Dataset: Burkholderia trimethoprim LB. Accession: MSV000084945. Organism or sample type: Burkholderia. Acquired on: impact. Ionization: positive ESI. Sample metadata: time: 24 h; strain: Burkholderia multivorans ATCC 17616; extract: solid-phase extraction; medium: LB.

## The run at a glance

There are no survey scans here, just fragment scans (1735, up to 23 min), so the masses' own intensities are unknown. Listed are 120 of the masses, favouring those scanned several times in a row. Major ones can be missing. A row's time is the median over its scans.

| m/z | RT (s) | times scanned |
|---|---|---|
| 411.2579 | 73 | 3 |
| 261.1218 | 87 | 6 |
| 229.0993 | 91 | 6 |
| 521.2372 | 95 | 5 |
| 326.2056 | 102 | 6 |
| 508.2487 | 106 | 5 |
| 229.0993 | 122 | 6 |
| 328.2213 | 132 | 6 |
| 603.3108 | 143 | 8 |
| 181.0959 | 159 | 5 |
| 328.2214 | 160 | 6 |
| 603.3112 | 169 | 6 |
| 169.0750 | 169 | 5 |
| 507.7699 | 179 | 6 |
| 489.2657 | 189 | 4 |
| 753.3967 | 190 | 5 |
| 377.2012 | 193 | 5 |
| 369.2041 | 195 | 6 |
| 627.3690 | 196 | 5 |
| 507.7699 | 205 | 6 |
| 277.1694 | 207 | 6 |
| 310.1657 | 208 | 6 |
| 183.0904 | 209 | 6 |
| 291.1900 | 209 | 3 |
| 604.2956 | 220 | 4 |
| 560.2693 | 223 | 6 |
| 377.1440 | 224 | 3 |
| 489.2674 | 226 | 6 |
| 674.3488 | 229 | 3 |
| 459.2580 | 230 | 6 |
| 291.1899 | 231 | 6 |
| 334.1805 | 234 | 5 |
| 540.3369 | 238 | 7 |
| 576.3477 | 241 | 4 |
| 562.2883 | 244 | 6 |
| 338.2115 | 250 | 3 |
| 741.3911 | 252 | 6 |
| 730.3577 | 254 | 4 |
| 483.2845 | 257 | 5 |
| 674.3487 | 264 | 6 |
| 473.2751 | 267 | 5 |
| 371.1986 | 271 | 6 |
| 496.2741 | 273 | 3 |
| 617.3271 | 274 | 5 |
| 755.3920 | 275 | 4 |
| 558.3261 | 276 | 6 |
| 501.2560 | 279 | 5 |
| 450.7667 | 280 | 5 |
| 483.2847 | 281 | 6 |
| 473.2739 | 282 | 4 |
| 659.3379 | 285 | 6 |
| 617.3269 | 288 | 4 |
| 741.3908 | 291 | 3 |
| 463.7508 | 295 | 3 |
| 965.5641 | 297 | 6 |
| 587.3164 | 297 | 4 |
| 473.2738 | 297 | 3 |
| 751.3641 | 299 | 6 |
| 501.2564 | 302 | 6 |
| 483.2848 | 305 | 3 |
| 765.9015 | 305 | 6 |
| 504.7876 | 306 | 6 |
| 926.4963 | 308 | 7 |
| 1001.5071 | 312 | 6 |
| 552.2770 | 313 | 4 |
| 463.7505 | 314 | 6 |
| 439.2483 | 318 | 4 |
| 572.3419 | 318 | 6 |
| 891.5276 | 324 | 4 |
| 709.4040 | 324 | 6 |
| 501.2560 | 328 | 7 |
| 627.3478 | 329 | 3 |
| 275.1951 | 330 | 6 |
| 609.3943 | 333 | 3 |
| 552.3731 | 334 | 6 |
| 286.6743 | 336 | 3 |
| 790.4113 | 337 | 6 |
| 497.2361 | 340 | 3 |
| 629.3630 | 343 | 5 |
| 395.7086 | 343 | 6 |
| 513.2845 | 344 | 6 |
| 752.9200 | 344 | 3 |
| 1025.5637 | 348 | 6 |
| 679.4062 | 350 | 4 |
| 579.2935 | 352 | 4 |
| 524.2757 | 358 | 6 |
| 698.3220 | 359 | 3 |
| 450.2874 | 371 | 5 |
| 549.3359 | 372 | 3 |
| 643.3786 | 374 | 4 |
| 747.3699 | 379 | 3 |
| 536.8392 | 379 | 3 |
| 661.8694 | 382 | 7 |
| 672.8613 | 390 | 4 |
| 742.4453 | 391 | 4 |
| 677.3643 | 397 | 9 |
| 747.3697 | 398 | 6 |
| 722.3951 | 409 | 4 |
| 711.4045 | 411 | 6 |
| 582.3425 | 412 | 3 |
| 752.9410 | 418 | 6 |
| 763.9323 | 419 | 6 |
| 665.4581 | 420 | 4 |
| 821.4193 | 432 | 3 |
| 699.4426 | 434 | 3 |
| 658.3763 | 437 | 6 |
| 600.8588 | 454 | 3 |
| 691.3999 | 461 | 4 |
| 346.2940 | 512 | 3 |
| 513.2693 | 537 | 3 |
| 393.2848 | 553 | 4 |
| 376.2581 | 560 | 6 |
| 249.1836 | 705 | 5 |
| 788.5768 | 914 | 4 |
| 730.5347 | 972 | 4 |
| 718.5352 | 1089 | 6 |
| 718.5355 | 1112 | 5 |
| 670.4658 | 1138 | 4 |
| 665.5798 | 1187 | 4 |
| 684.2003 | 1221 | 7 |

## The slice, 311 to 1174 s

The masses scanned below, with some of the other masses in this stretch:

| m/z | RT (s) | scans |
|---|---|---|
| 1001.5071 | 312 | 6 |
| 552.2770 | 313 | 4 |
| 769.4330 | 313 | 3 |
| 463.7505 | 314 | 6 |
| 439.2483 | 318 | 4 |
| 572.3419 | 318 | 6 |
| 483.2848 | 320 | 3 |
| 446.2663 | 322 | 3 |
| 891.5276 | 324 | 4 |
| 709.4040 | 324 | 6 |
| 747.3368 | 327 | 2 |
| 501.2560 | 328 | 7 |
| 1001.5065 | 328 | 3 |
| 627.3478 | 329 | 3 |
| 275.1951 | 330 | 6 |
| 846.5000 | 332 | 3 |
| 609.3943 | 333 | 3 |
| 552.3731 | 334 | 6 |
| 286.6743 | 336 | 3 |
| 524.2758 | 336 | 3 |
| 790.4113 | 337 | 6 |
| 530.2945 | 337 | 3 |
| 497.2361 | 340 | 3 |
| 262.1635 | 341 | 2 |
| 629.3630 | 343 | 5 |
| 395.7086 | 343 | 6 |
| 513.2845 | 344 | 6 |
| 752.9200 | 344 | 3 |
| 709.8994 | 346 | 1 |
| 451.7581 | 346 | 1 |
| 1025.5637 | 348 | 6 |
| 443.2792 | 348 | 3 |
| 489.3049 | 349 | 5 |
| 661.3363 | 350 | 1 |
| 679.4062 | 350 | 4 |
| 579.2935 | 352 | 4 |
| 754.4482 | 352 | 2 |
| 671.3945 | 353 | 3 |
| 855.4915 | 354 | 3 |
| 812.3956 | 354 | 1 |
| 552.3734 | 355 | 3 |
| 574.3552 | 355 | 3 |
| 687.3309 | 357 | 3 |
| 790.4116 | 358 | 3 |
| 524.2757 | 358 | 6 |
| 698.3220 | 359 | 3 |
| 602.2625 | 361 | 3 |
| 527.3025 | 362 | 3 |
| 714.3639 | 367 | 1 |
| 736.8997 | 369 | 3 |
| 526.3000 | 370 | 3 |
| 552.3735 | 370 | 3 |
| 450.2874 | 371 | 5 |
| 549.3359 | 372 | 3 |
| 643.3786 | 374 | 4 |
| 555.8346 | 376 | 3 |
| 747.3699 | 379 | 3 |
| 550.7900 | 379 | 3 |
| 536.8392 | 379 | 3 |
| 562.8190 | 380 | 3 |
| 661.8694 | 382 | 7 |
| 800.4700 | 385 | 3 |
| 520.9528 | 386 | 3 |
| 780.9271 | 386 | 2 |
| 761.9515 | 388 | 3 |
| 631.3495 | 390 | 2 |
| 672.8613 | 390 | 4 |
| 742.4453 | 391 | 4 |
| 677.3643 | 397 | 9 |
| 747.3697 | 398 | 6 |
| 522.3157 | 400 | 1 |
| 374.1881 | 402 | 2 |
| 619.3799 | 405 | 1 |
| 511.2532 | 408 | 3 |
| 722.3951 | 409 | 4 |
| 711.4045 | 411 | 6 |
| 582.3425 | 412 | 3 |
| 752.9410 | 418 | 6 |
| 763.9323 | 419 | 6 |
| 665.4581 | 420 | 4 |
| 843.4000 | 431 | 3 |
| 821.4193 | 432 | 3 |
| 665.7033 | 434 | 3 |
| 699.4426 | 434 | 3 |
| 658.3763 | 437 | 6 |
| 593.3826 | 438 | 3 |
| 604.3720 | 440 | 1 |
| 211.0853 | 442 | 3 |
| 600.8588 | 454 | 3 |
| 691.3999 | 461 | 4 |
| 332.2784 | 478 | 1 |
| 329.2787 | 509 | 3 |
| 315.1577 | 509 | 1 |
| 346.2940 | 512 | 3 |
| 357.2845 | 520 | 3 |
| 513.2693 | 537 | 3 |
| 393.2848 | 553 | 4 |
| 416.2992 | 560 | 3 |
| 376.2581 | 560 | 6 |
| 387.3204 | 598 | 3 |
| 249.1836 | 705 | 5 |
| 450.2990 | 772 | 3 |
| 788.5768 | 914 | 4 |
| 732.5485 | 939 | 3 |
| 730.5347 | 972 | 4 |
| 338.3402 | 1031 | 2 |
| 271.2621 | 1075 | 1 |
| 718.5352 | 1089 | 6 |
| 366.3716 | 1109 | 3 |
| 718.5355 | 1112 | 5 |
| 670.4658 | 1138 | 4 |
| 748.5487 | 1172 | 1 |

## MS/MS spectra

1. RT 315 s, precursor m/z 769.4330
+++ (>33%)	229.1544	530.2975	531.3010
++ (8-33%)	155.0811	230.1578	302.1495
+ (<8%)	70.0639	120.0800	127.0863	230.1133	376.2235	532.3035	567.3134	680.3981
Small ions: 155.0811 C7H11N2O2+, 127.0863 C6H11N2O+. No formula scored well. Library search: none.

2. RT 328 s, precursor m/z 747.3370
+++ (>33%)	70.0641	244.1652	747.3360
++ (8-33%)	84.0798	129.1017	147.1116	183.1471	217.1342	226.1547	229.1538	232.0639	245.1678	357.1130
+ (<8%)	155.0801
Level 4: C38H44F2N8O6 | [M+H]+.
Assigned peaks:
70.0641 C4H8N+
84.0798 C5H10N+
129.1017 C6H13N2O+
147.1116 C6H15N2O2+
155.0801 C7H11N2O2+
217.1342 C10H18FN2O2+
244.1652 C11H22N3O3+
747.3360 C38H45F2N8O6+ (precursor)

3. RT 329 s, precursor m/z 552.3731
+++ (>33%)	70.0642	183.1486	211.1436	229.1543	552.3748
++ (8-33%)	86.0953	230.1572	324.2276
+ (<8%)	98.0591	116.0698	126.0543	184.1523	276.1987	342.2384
C28H50N5O6+; most likely C28H49N5O6 as [M+H]+. No structure assigned. Class: Carboxylic acids and derivatives.
Assigned peaks:
70.0642 C4H8N+
86.0953 C5H12N+
98.0591 C5H8NO+
116.0698 C5H10NO2+
126.0543 C6H8NO2+
552.3748 C28H50N5O6+ (precursor)
Ranked candidates for C28H49N5O6 [M+H]+:
CC(C)CC(N)C(=O)N1CCCC1C(=O)NC(CC(C)C)C(=O)N1CCCC1C(=O)NC(CC(C)C)C(=O)O 23%
CCC(C)C(N)C(=O)N1CCCC1C(=O)NC(C(=O)N1CCCC1C(=O)NC(C(=O)O)C(C)CC)C(C)CC (in silico) 8%
other 69%

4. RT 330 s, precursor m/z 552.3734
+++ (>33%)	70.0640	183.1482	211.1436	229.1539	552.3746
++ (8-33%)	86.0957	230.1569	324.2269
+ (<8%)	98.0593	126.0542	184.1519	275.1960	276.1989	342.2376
C28H50N5O6+; most likely C28H49N5O6 as [M+H]+. No structure assigned. Class: Carboxylic acids and derivatives.
Assigned peaks:
70.0640 C4H8N+
86.0957 C5H12N+
98.0593 C5H8NO+
126.0542 C6H8NO2+
275.1960 C13H27N2O4+
324.2269 C17H30N3O3+
342.2376 C17H32N3O4+
552.3746 C28H50N5O6+ (precursor)
Ranked candidates for C28H49N5O6 [M+H]+:
CC(C)CC(N)C(=O)N1CCCC1C(=O)NC(CC(C)C)C(=O)N1CCCC1C(=O)NC(CC(C)C)C(=O)O 23%
CCC(C)C(N)C(=O)N1CCCC1C(=O)NC(C(=O)N1CCCC1C(=O)NC(C(=O)O)C(C)CC)C(C)CC (in silico) 8%
other 69%

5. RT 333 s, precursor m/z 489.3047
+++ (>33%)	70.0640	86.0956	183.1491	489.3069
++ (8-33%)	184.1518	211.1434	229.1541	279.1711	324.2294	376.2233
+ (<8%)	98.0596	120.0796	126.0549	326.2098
C26H41N4O5+; most likely C26H40N4O5 as [M+H]+. No structure assigned.
Assigned peaks:
70.0640 C4H8N+
86.0956 C5H12N+
98.0596 C5H8NO+
126.0549 C6H8NO2+
279.1711 C18H21N3+•
326.2098 C21H28NO2+
489.3069 C26H41N4O5+ (precursor)
Ranked candidates for C26H40N4O5 [M+H]+:
CCC(C)C(NC(=O)C(NC(=O)C1CCCN1C(=O)C(N)Cc1ccccc1)C(C)CC)C(=O)O (in silico) 8%
CCC(C)C(NC(=O)C1CCCN1C(=O)C(N)Cc1ccccc1)C(=O)NC(CC(C)C)C(=O)O (in silico) 4%
CCC(C)C(NC(=O)C(CC(C)C)NC(=O)C1CCCN1C(=O)C(N)Cc1ccccc1)C(=O)O (in silico) 3%
other 85%

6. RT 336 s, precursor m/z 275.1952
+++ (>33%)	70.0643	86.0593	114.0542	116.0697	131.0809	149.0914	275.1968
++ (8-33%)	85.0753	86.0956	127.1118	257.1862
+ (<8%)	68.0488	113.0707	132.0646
The ion is C13H27N2O4+.
Assigned peaks:
68.0488 C4H6N+
70.0643 C4H8N+
85.0753 C4H9N2+
86.0593 C4H8NO+
86.0956 C5H12N+
113.0707 C5H9N2O+
114.0542 C5H8NO2+
116.0697 C5H10NO2+
127.1118 C8H15O+
131.0809 C5H11N2O2+
132.0646 C5H10NO3+
149.0914 C5H13N2O3+
275.1968 C13H27N2O4+ (precursor)

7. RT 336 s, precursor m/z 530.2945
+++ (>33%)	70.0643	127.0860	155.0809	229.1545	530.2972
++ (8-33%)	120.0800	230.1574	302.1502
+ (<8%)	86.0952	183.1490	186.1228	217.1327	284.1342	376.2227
C27H40N5O6+; most likely C27H39N5O6 as [M+H]+. No structure assigned. Class: Polypeptides.
Assigned peaks:
70.0643 C4H8N+
86.0952 C5H12N+
127.0860 C6H11N2O+
155.0809 C7H11N2O2+
186.1228 C8H16N3O2+
217.1327 C13H17N2O+
284.1342 C11H18N5O4+
530.2972 C27H40N5O6+ (precursor)
Ranked candidates for C27H39N5O6 [M+H]+:
CCC(C)C(NC(=O)C1CCCN1C(=O)C(Cc1ccccc1)NC(=O)C1CCCN1C(=O)CN)C(=O)O 49%
CC(C)CC(NC(=O)C1CCCN1C(=O)C(Cc1ccccc1)NC(=O)C1CCCN1C(=O)CN)C(=O)O 21%
other 30%

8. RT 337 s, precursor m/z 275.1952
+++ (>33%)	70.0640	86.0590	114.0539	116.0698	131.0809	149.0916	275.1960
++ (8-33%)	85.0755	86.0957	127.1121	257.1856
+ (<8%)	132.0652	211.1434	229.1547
C13H27N2O4+; most likely C13H26N2O4 as [M+H]+. No structure assigned. Class: Carboxylic acids and derivatives.
Assigned peaks:
70.0640 C4H8N+
85.0755 C4H9N2+
86.0590 C4H8NO+
86.0957 C5H12N+
114.0539 C5H8NO2+
116.0698 C5H10NO2+
131.0809 C5H11N2O2+
132.0652 C5H10NO3+
149.0916 C5H13N2O3+
257.1856 C13H25N2O3+
275.1960 C13H27N2O4+ (precursor)
Ranked candidates for C13H26N2O4 [M+H]+:
CCCCCCCC(=O)N(O)CCCC(N)C(=O)O (in silico) 13%
other 87%

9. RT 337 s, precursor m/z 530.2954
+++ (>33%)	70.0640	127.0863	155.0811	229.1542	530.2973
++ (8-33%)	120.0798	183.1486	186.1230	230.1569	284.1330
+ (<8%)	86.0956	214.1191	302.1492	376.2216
C27H40N5O6+; most likely C27H39N5O6 as [M+H]+. No structure assigned. Class: Polypeptides.
Assigned peaks:
70.0640 C4H8N+
86.0956 C5H12N+
127.0863 C6H11N2O+
155.0811 C7H11N2O2+
186.1230 C8H16N3O2+
284.1330 C11H18N5O4+
302.1492 C16H20N3O3+
376.2216 C20H30N3O4+
530.2973 C27H40N5O6+ (precursor)
Ranked candidates for C27H39N5O6 [M+H]+:
CCC(C)C(NC(=O)C1CCCN1C(=O)C(Cc1ccccc1)NC(=O)C1CCCN1C(=O)CN)C(=O)O 49%
CC(C)CC(NC(=O)C1CCCN1C(=O)C(Cc1ccccc1)NC(=O)C1CCCN1C(=O)CN)C(=O)O 21%
other 30%

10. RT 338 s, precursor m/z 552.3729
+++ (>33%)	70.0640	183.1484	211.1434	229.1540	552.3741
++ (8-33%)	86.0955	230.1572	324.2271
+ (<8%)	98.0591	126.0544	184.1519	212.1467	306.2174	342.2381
C28H50N5O6+; most likely C28H49N5O6 as [M+H]+. No structure assigned. Class: Carboxylic acids and derivatives.
Assigned peaks:
70.0640 C4H8N+
86.0955 C5H12N+
98.0591 C5H8NO+
126.0544 C6H8NO2+
324.2271 C17H30N3O3+
552.3741 C28H50N5O6+ (precursor)
Ranked candidates for C28H49N5O6 [M+H]+:
CC(C)CC(N)C(=O)N1CCCC1C(=O)NC(CC(C)C)C(=O)N1CCCC1C(=O)NC(CC(C)C)C(=O)O 23%
CCC(C)C(N)C(=O)N1CCCC1C(=O)NC(C(=O)N1CCCC1C(=O)NC(C(=O)O)C(C)CC)C(C)CC (in silico) 8%
other 69%

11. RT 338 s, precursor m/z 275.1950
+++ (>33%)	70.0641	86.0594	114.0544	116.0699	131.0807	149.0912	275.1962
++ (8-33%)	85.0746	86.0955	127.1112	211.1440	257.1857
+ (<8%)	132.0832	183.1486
C13H27N2O4+; most likely C13H26N2O4 as [M+H]+. No structure assigned. Class: Carboxylic acids and derivatives.
Assigned peaks:
70.0641 C4H8N+
85.0746 C4H9N2+
86.0594 C4H8NO+
86.0955 C5H12N+
114.0544 C5H8NO2+
116.0699 C5H10NO2+
127.1112 C8H15O+
131.0807 C5H11N2O2+
149.0912 C5H13N2O3+
257.1857 C13H25N2O3+
275.1962 C13H27N2O4+ (precursor)
Ranked candidates for C13H26N2O4 [M+H]+:
CCCCCCCC(=O)N(O)CCCC(N)C(=O)O (in silico) 13%
other 87%

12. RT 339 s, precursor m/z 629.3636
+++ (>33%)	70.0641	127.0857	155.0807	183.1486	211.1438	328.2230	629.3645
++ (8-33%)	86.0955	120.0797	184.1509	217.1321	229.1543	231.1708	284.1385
C32H49N6O7+; most likely C32H48N6O7 as [M+H]+. No structure assigned.
Assigned peaks:
70.0641 C4H8N+
86.0955 C5H12N+
127.0857 C6H11N2O+
155.0807 C7H11N2O2+
217.1321 C13H17N2O+
284.1385 C16H18N3O2+
629.3645 C32H49N6O7+ (precursor)
Ranked candidates for C32H48N6O7 [M+H]+:
CCC(C)C(NC(=O)C1CCCN1C(=O)C(Cc1ccccc1)NC(=O)C1CCCN1C(=O)CN)C(=O)NC(C(=O)O)C(C)C 44%
CC(C)CC(NC(=O)C1CCCN1C(=O)C(Cc1ccccc1)NC(=O)C1CCCN1C(=O)CN)C(=O)NC(C(=O)O)C(C)C (in silico) 7%
other 49%

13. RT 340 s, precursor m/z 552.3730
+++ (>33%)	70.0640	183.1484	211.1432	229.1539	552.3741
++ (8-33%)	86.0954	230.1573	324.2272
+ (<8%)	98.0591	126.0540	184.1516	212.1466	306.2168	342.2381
C28H50N5O6+; most likely C28H49N5O6 as [M+H]+. No structure assigned. Class: Carboxylic acids and derivatives.
Assigned peaks:
70.0640 C4H8N+
86.0954 C5H12N+
98.0591 C5H8NO+
126.0540 C6H8NO2+
306.2168 C17H28N3O2+
324.2272 C17H30N3O3+
552.3741 C28H50N5O6+ (precursor)
Ranked candidates for C28H49N5O6 [M+H]+:
CC(C)CC(N)C(=O)N1CCCC1C(=O)NC(CC(C)C)C(=O)N1CCCC1C(=O)NC(CC(C)C)C(=O)O 23%
CCC(C)C(N)C(=O)N1CCCC1C(=O)NC(C(=O)N1CCCC1C(=O)NC(C(=O)O)C(C)CC)C(C)CC (in silico) 8%
other 69%

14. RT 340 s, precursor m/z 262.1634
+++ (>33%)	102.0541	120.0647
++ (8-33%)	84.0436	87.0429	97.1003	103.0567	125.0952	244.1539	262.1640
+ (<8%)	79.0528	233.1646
C12H24NO5+; most likely C12H23NO5 as [M+H]+. No structure assigned.
Assigned peaks:
84.0436 C4H6NO+
87.0429 C4H7O2+
97.1003 C7H13+
102.0541 C4H8NO2+
120.0647 C4H10NO3+
125.0952 C8H13O+
244.1539 C12H22NO4+
262.1640 C12H24NO5+ (precursor)

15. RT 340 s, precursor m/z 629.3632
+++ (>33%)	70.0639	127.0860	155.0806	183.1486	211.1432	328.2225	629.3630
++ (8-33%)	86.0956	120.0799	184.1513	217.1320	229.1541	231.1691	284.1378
C32H49N6O7+; most likely C32H48N6O7 as [M+H]+. No structure assigned. Class: Polypeptides.
Assigned peaks:
70.0639 C4H8N+
86.0956 C5H12N+
127.0860 C6H11N2O+
155.0806 C7H11N2O2+
217.1320 C13H17N2O+
231.1691 C11H23N2O3+
284.1378 C16H18N3O2+
629.3630 C32H49N6O7+ (precursor)
Ranked candidates for C32H48N6O7 [M+H]+:
CCC(C)C(NC(=O)C1CCCN1C(=O)C(Cc1ccccc1)NC(=O)C1CCCN1C(=O)CN)C(=O)NC(C(=O)O)C(C)C 44%
CC(C)CC(NC(=O)C1CCCN1C(=O)C(Cc1ccccc1)NC(=O)C1CCCN1C(=O)CN)C(=O)NC(C(=O)O)C(C)C (in silico) 7%
other 49%

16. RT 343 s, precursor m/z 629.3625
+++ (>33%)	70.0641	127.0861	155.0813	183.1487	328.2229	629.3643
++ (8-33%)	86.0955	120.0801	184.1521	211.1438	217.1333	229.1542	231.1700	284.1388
C32H49N6O7+; most likely C32H48N6O7 as [M+H]+. No structure assigned. Class: Polypeptides.
Assigned peaks:
70.0641 C4H8N+
86.0955 C5H12N+
127.0861 C6H11N2O+
155.0813 C7H11N2O2+
217.1333 C13H17N2O+
231.1700 C11H23N2O3+
284.1388 C16H18N3O2+
629.3643 C32H49N6O7+ (precursor)
Ranked candidates for C32H48N6O7 [M+H]+:
CCC(C)C(NC(=O)C1CCCN1C(=O)C(Cc1ccccc1)NC(=O)C1CCCN1C(=O)CN)C(=O)NC(C(=O)O)C(C)C 44%
CC(C)CC(NC(=O)C1CCCN1C(=O)C(Cc1ccccc1)NC(=O)C1CCCN1C(=O)CN)C(=O)NC(C(=O)O)C(C)C (in silico) 7%
other 49%

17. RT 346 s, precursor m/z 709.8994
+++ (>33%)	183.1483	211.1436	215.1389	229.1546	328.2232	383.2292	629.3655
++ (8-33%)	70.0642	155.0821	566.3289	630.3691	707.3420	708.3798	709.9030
Small ions: 70.0642 C4H8N+. No formula scored well. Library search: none.

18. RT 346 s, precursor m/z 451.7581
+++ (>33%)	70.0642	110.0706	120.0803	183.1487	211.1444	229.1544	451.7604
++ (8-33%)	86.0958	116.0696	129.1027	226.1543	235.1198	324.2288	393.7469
Small ions: 116.0696 C5H10NO2+, 110.0706 C5H8N3+, 86.0958 C5H12N+, 70.0642 C4H8N+. No formula scored well. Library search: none.

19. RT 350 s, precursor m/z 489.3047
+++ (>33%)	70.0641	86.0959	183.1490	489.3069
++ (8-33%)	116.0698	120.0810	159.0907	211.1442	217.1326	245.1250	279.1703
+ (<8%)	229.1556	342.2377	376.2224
C26H41N4O5+; most likely C26H40N4O5 as [M+H]+. No structure assigned. Class: Polypeptides.
Assigned peaks:
70.0641 C4H8N+
86.0959 C5H12N+
116.0698 C5H10NO2+
159.0907 C10H11N2+
217.1326 C13H17N2O+
342.2377 C17H32N3O4+
489.3069 C26H41N4O5+ (precursor)
Ranked candidates for C26H40N4O5 [M+H]+:
CCC(C)C(NC(=O)C(NC(=O)C1CCCN1C(=O)C(N)Cc1ccccc1)C(C)CC)C(=O)O (in silico) 8%
CCC(C)C(NC(=O)C1CCCN1C(=O)C(N)Cc1ccccc1)C(=O)NC(CC(C)C)C(=O)O (in silico) 4%
CCC(C)C(NC(=O)C(CC(C)C)NC(=O)C1CCCN1C(=O)C(N)Cc1ccccc1)C(=O)O (in silico) 3%
other 85%

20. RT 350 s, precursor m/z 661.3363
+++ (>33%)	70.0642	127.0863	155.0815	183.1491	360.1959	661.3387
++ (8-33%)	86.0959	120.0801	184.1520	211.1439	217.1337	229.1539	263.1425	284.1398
Small ions: 127.0863 C6H11N2O+, 86.0959 C5H12N+, 70.0642 C4H8N+. No formula scored well. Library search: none.

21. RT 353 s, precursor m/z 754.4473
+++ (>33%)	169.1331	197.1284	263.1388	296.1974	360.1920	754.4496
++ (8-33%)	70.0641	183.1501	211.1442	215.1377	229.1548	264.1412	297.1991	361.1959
C39H60N7O8+; most likely C39H59N7O8 as [M+H]+. No structure assigned. Class: Polypeptides.
Assigned peaks:
70.0641 C4H8N+
169.1331 C9H17N2O+
197.1284 C10H17N2O2+
215.1377 C10H19N2O3+
263.1388 C14H19N2O3+
360.1920 C20H22N7+
754.4496 C39H60N7O8+ (precursor)
Ranked candidates for C39H59N7O8 [M+H]+:
CC(C)C(N)C(=O)N1CCCC1C(=O)NC(C(=O)NC(C(=O)N1CCCC1C(=O)N1CCCC1C(=O)NC(Cc1ccccc1)C(=O)O)C(C)C)C(C)C (in silico) 12%
other 88%

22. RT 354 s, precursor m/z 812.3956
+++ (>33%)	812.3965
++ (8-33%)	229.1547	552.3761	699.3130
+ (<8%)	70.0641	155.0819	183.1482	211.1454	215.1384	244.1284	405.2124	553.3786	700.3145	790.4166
Small ions: 70.0641 C4H8N+. No formula scored well. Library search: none.

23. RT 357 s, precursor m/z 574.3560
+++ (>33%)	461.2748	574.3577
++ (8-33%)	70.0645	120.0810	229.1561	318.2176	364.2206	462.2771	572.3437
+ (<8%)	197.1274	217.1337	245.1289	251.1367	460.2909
C28H49N5NaO6+; most likely C28H49N5O6 as [M+Na]+. No structure assigned.
Assigned peaks:
70.0645 C4H8N+
197.1274 C10H17N2O2+
318.2176 C21H29NNa+
364.2206 C19H30N3O4+
574.3577 C28H49N5NaO6+ (precursor)
Ranked candidates for C28H49N5O6 [M+Na]+:
CCC(C)C(N)C(=O)N1CCCC1C(=O)NC(C(=O)N1CCCC1C(=O)NC(C(=O)O)C(C)CC)C(C)CC (in silico) 9%
CC(C)CC(N)C(=O)N1CCCC1C(=O)NC(CC(C)C)C(=O)N1CCCC1C(=O)NC(CC(C)C)C(=O)O 5%
other 86%

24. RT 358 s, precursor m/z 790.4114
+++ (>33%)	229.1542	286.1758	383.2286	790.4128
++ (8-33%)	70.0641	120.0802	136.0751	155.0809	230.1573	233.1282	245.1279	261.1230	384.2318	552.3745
Likely CCC(C)C(NC(=O)C1CCCN1C(=O)CNC(=O)C1CCCN1C(=O)C(Cc1ccccc1)NC(=O)C1CCCN1C(=O)C(N)Cc1ccc(O)cc1)C(=O)O or a close isomer (C41H55N7O9, [M+H]+).
Assigned peaks:
70.0641 C4H8N+
136.0751 C8H10NO+
155.0809 C7H11N2O2+
233.1282 C13H17N2O2+
245.1279 C14H17N2O2+
261.1230 C14H17N2O3+
790.4128 C41H56N7O9+ (precursor)

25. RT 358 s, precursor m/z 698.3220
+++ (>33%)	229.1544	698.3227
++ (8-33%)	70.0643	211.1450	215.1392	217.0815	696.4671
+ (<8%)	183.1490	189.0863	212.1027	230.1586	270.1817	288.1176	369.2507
Small ions: 70.0643 C4H8N+. Candidate ion formulas, none certain: C34H49N3NaO11+ 0.28. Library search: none.

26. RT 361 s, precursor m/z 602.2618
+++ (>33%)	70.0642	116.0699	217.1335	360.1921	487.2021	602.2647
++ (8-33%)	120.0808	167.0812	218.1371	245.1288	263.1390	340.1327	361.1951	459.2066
C29H40N5O7S+; most likely C29H39N5O7S as [M+H]+. No structure assigned. Class: Polypeptides.
Assigned peaks:
70.0642 C4H8N+
116.0699 C5H10NO2+
167.0812 C8H11N2O2+
360.1921 C16H30N3O4S+
459.2066 C28H31N2O2S+
602.2647 C29H40N5O7S+ (precursor)
Ranked candidates for C29H39N5O7S [M+H]+:
CSCCC(NC(=O)C1CCC(=O)N1)C(=O)N1CCCC1C(=O)NC(Cc1ccccc1)C(=O)N1CCCC1C(=O)O (in silico) 17%
other 83%

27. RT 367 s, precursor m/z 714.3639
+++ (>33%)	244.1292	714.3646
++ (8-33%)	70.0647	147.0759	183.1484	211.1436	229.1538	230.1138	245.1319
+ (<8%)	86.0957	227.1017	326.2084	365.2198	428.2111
Small ions: 147.0759 C5H11N2O3+, 86.0957 C5H12N+, 70.0647 C4H8N+. No formula scored well. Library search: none.

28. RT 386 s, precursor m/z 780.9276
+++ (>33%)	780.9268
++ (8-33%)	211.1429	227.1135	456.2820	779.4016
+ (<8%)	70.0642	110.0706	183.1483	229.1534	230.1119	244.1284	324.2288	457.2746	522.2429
Small ions: 110.0706 C5H8N3+, 70.0642 C4H8N+. No formula scored well. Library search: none.

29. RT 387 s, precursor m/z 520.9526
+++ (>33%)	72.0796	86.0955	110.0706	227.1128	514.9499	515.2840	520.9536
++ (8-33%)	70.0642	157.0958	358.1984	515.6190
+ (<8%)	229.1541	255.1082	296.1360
Small ions: 110.0706 C5H8N3+, 86.0955 C5H12N+, 70.0642 C4H8N+. No formula scored well. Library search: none.

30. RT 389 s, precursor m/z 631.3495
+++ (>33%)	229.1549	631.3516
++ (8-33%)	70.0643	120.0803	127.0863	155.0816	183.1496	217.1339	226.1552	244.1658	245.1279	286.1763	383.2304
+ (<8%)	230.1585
Small ions: 127.0863 C6H11N2O+, 70.0643 C4H8N+. No formula scored well. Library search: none.

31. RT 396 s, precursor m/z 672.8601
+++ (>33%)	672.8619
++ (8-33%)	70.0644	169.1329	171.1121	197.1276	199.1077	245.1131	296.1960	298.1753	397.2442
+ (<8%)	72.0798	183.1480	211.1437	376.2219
Small ions: 171.1121 C8H15N2O2+, 169.1329 C9H17N2O+, 72.0798 C4H10N+, 70.0644 C4H8N+. No formula scored well. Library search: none.

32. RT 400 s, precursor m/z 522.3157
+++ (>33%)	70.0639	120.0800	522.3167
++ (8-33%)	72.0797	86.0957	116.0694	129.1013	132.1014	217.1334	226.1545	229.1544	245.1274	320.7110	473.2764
Small ions: 132.1014 C6H14NO2+, 116.0694 C5H10NO2+, 86.0957 C5H12N+, 72.0797 C4H10N+. No formula scored well. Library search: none.

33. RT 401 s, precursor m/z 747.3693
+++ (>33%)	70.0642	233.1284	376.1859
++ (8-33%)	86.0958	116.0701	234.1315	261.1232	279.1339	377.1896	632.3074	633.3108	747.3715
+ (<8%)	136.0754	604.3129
C39H51N6O9+; most likely C39H50N6O9 as [M+H]+. No structure assigned. Class: Polypeptides.
Assigned peaks:
70.0642 C4H8N+
86.0958 C5H12N+
116.0701 C5H10NO2+
136.0754 C8H10NO+
279.1339 C15H15N6+
604.3129 C38H42N3O4+
747.3715 C39H51N6O9+ (precursor)
Ranked candidates for C39H50N6O9 [M+H]+:
CC(C)CC(NC(=O)C(Cc1ccccc1)NC(=O)C1CCC(=O)N1)C(=O)N1CCCC1C(=O)NC(Cc1ccc(O)cc1)C(=O)N1CCCC1C(=O)O (in silico) 16%
other 84%

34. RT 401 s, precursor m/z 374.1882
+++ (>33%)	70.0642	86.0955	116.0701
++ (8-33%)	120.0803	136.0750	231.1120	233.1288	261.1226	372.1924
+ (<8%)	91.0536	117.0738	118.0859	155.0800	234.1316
Small ions: 136.0750 C8H10NO+, 116.0701 C5H10NO2+, 86.0955 C5H12N+, 70.0642 C4H8N+. No formula scored well. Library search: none.

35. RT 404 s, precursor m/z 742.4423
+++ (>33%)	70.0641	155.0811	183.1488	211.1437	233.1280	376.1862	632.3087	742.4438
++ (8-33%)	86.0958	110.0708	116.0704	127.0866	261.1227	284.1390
C38H60N7O8+; most likely C38H59N7O8 as [M+H]+. No structure assigned.
Assigned peaks:
70.0641 C4H8N+
86.0958 C5H12N+
110.0708 C5H8N3+
116.0704 C5H10NO2+
127.0866 C6H11N2O+
155.0811 C7H11N2O2+
233.1280 C13H17N2O2+
261.1227 C14H17N2O3+
742.4438 C38H60N7O8+ (precursor)
Ranked candidates for C38H59N7O8 [M+H]+:
CCC(C)C(NC(=O)C(NC(=O)C1CCCN1C(=O)C(Cc1ccccc1)NC(=O)C1CCCN1C(=O)CN)C(C)CC)C(=O)NC(C(=O)O)C(C)C 27%
CCC(C)C(NC(=O)C1CCCN1C(=O)C(Cc1ccccc1)NC(=O)C1CCCN1C(=O)CN)C(=O)NC(CC(C)C)C(=O)NC(C(=O)O)C(C)C 10%
other 63%

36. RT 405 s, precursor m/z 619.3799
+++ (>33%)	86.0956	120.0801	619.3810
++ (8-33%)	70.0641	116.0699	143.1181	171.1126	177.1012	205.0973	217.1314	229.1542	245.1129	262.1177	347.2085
Small ions: 116.0699 C5H10NO2+, 86.0956 C5H12N+. No formula scored well. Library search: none.

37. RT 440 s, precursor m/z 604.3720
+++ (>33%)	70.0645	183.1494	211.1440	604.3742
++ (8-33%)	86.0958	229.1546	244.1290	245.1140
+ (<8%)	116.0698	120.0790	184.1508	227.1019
Small ions: 116.0698 C5H10NO2+, 86.0958 C5H12N+, 70.0645 C4H8N+. No formula scored well. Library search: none.

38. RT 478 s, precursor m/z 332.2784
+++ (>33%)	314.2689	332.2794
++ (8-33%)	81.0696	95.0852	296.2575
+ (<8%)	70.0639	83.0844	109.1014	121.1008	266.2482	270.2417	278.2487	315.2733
C18H38NO4+; most likely C18H37NO4 as [M+H]+. No structure assigned.

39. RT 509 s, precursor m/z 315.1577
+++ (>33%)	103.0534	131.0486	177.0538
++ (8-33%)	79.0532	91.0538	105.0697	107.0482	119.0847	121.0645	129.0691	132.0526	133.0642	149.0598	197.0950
C19H23O4+; most likely C19H22O4 as [M+H]+. No structure assigned.
Assigned peaks:
79.0532 C6H7+
91.0538 C7H7+
103.0534 C8H7+
105.0697 C8H9+
107.0482 C7H7O+
119.0847 C9H11+
121.0645 C8H9O+
129.0691 C10H9+
131.0486 C9H7O+
133.0642 C9H9O+
149.0598 C9H9O2+
177.0538 C10H9O3+
197.0950 C14H13O+

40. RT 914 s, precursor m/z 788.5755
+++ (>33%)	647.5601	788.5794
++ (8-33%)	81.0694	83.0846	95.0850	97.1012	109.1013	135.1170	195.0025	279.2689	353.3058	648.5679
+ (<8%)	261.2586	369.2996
Probably PE 38:2;O, C43H82NO9P, as [M+H]+.
Assigned peaks:
81.0694 C6H9+
83.0846 C6H11+
95.0850 C7H11+
97.1012 C7H13+
109.1013 C8H13+
135.1170 C10H15+
353.3058 C25H39N+•
369.2996 C22H41O4+
647.5601 C41H75O5+
648.5679 C37H79NO5P+
788.5794 C43H83NO9P+ (precursor)

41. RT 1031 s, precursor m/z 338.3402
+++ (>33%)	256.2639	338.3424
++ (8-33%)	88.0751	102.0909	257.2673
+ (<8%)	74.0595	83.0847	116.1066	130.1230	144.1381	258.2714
Small ions: 102.0909 C5H12NO+, 88.0751 C4H10NO+. No formula scored well. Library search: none.

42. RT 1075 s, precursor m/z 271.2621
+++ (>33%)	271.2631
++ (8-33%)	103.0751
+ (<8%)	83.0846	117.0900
[M+H]+ of C17H34O2; a weak lead is Methyl hexadecanoate, CCCCCCCCCCCCCCCC(=O)OC or something close to it.
Assigned peaks:
83.0846 C6H11+
103.0751 C5H11O2+
117.0900 C6H13O2+
271.2631 C17H35O2+ (precursor)
Ranked candidates for C17H34O2 [M+H]+:
Methyl hexadecanoate, CCCCCCCCCCCCCCCC(=O)OC 41%
Ethyl pentadecanoate, CCCCCCCCCCCCCCC(=O)OCC 6%
other 53%

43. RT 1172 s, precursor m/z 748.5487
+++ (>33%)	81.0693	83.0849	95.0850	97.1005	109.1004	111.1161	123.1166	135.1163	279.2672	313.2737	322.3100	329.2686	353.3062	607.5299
C40H79NO9P+; most likely C40H78NO9P as [M+H]+. No structure assigned.
Assigned peaks:
81.0693 C6H9+
83.0849 C6H11+
95.0850 C7H11+
97.1005 C7H13+
109.1004 C8H13+
111.1161 C8H15+
123.1166 C9H15+
135.1163 C10H15+
279.2672 C19H35O+
313.2737 C22H35N+•
322.3100 C21H40NO+
329.2686 C22H35NO+•
353.3062 C25H39N+•

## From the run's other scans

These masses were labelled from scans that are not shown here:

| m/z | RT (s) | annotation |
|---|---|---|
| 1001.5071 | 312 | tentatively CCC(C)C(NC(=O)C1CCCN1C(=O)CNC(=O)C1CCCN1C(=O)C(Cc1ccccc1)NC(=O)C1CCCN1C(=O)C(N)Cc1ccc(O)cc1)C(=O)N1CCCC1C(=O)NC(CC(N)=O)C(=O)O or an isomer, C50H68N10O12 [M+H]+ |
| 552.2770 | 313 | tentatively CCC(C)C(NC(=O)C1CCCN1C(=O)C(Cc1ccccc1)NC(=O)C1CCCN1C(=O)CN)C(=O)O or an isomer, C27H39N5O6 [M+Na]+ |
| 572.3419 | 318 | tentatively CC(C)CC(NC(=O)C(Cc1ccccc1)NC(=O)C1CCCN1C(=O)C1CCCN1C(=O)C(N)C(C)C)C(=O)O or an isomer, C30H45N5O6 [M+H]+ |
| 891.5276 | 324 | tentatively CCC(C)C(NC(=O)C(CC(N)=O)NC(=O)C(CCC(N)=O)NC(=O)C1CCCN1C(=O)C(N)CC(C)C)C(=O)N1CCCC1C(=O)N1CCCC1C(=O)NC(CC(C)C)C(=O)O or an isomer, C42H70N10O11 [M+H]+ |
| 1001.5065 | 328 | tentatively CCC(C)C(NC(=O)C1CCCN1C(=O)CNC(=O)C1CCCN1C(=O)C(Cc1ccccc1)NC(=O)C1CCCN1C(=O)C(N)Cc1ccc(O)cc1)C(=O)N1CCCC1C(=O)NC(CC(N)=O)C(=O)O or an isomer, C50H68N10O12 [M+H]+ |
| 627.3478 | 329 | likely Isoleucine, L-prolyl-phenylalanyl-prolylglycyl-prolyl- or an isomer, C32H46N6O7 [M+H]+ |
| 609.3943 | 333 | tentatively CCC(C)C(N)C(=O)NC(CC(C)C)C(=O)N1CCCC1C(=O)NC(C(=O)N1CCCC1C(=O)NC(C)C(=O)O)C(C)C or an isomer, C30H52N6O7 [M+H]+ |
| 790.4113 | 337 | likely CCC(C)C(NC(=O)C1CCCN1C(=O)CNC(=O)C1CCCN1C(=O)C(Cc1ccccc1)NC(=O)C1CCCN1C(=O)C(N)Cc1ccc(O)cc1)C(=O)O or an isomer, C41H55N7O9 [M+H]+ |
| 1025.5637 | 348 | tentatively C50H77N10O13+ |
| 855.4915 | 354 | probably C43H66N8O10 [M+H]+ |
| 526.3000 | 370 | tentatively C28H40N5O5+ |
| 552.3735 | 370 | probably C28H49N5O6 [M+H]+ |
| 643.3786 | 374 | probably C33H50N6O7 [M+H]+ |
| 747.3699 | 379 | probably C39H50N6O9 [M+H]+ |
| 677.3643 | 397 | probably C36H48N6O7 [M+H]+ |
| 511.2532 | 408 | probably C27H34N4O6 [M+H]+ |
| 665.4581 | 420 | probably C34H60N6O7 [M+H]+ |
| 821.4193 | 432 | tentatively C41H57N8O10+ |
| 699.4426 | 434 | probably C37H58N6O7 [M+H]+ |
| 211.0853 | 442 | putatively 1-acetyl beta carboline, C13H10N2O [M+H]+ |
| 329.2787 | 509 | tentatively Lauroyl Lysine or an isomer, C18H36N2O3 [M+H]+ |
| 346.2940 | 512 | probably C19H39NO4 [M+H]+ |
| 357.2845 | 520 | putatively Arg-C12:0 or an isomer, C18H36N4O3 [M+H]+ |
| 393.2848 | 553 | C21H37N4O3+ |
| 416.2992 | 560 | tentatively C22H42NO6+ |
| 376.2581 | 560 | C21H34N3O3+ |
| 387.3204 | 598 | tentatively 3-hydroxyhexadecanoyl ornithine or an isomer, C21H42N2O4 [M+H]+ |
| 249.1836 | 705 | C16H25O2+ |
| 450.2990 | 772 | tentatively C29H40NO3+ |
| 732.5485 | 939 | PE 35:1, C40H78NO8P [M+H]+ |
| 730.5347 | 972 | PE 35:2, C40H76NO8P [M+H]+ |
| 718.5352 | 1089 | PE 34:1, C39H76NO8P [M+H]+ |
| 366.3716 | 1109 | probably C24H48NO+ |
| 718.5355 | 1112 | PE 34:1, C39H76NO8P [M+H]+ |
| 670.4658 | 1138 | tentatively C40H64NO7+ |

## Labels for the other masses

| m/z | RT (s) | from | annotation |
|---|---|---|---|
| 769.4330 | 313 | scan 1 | not assigned |
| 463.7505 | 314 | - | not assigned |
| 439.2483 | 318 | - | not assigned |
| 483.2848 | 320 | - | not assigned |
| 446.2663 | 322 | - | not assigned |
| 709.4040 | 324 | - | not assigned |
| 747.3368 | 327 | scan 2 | probably C38H44F2N8O6 [M+H]+ |
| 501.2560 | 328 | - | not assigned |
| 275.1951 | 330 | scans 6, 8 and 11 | probably C13H26N2O4 [M+H]+ |
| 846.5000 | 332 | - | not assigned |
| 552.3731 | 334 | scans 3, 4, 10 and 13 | probably C28H49N5O6 [M+H]+ |
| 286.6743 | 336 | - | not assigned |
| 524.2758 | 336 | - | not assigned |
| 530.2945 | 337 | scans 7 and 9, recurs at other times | probably C27H39N5O6 [M+H]+ (perhaps background, or a peak's tail) |
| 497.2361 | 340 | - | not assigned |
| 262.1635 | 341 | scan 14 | probably C12H23NO5 [M+H]+ |
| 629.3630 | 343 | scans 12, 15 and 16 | probably C32H48N6O7 [M+H]+ |
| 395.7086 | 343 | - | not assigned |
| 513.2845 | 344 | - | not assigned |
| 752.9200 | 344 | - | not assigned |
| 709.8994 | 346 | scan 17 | not assigned |
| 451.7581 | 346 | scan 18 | not assigned |
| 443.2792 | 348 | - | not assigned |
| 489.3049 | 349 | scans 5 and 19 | probably C26H40N4O5 [M+H]+ |
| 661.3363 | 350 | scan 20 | not assigned |
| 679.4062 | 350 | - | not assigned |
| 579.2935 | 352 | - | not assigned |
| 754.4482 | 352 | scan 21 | probably C39H59N7O8 [M+H]+ |
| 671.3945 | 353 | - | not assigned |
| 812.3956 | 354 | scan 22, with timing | probably [M+Na]+ of the molecule that gives 790.4116 (C41H55N7O9) |
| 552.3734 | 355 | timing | probably [M+H]+ of the molecule that gives 574.3552 (C28H49N5O6) |
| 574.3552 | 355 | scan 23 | probably C28H49N5O6 [M+Na]+ |
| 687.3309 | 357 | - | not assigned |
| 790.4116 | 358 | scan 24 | likely CCC(C)C(NC(=O)C1CCCN1C(=O)CNC(=O)C1CCCN1C(=O)C(Cc1ccccc1)NC(=O)C1CCCN1C(=O)C(N)Cc1ccc(O)cc1)C(=O)O or an isomer, C41H55N7O9 [M+H]+ |
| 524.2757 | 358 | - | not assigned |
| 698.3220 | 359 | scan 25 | not assigned |
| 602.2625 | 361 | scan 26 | probably C29H39N5O7S [M+H]+ |
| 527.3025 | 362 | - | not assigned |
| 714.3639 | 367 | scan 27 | not assigned |
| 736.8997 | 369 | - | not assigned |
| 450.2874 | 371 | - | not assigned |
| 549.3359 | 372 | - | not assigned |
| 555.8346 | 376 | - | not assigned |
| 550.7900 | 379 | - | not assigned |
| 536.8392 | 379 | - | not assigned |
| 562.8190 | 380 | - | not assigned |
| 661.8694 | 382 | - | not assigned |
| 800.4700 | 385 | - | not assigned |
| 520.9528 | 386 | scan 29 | not assigned |
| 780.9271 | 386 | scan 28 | not assigned |
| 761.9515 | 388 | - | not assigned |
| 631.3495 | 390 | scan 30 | not assigned |
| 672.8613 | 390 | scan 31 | not assigned |
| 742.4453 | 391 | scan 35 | probably C38H59N7O8 [M+H]+ |
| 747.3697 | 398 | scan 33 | probably C39H50N6O9 [M+H]+ |
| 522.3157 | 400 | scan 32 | not assigned |
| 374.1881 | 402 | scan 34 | not assigned |
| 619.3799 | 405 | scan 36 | not assigned |
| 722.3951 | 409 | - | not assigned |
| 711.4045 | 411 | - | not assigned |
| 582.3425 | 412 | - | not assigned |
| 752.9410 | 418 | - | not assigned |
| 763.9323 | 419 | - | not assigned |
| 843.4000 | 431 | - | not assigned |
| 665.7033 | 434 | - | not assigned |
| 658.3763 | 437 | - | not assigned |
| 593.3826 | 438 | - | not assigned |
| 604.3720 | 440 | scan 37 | not assigned |
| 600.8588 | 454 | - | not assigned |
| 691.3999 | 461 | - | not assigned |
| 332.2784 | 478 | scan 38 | probably C18H37NO4 [M+H]+ |
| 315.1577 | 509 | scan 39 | probably C19H22O4 [M+H]+ |
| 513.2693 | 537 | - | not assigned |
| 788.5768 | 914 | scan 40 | likely PE 38:2;O, C43H82NO9P [M+H]+ |
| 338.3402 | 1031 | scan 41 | not assigned |
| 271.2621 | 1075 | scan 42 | tentatively Methyl hexadecanoate or an isomer, C17H34O2 [M+H]+ |
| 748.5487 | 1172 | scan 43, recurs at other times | probably C40H78NO9P [M+H]+ (perhaps background, or a peak's tail) |

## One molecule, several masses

- At 355 s, 2 masses probably come from one molecule, C28H49N5O6: 574.3552 [M+Na]+ and 552.3734 [M+H]+.
- At 358 s, 2 masses probably come from one molecule, likely CCC(C)C(NC(=O)C1CCCN1C(=O)CNC(=O)C1CCCN1C(=O)C(Cc1ccccc1)NC(=O)C1CCCN1C(=O)C(N)Cc1ccc(O)cc1)C(=O)O or an isomer (C41H55N7O9): 790.4116 [M+H]+ and 812.3956 [M+Na]+.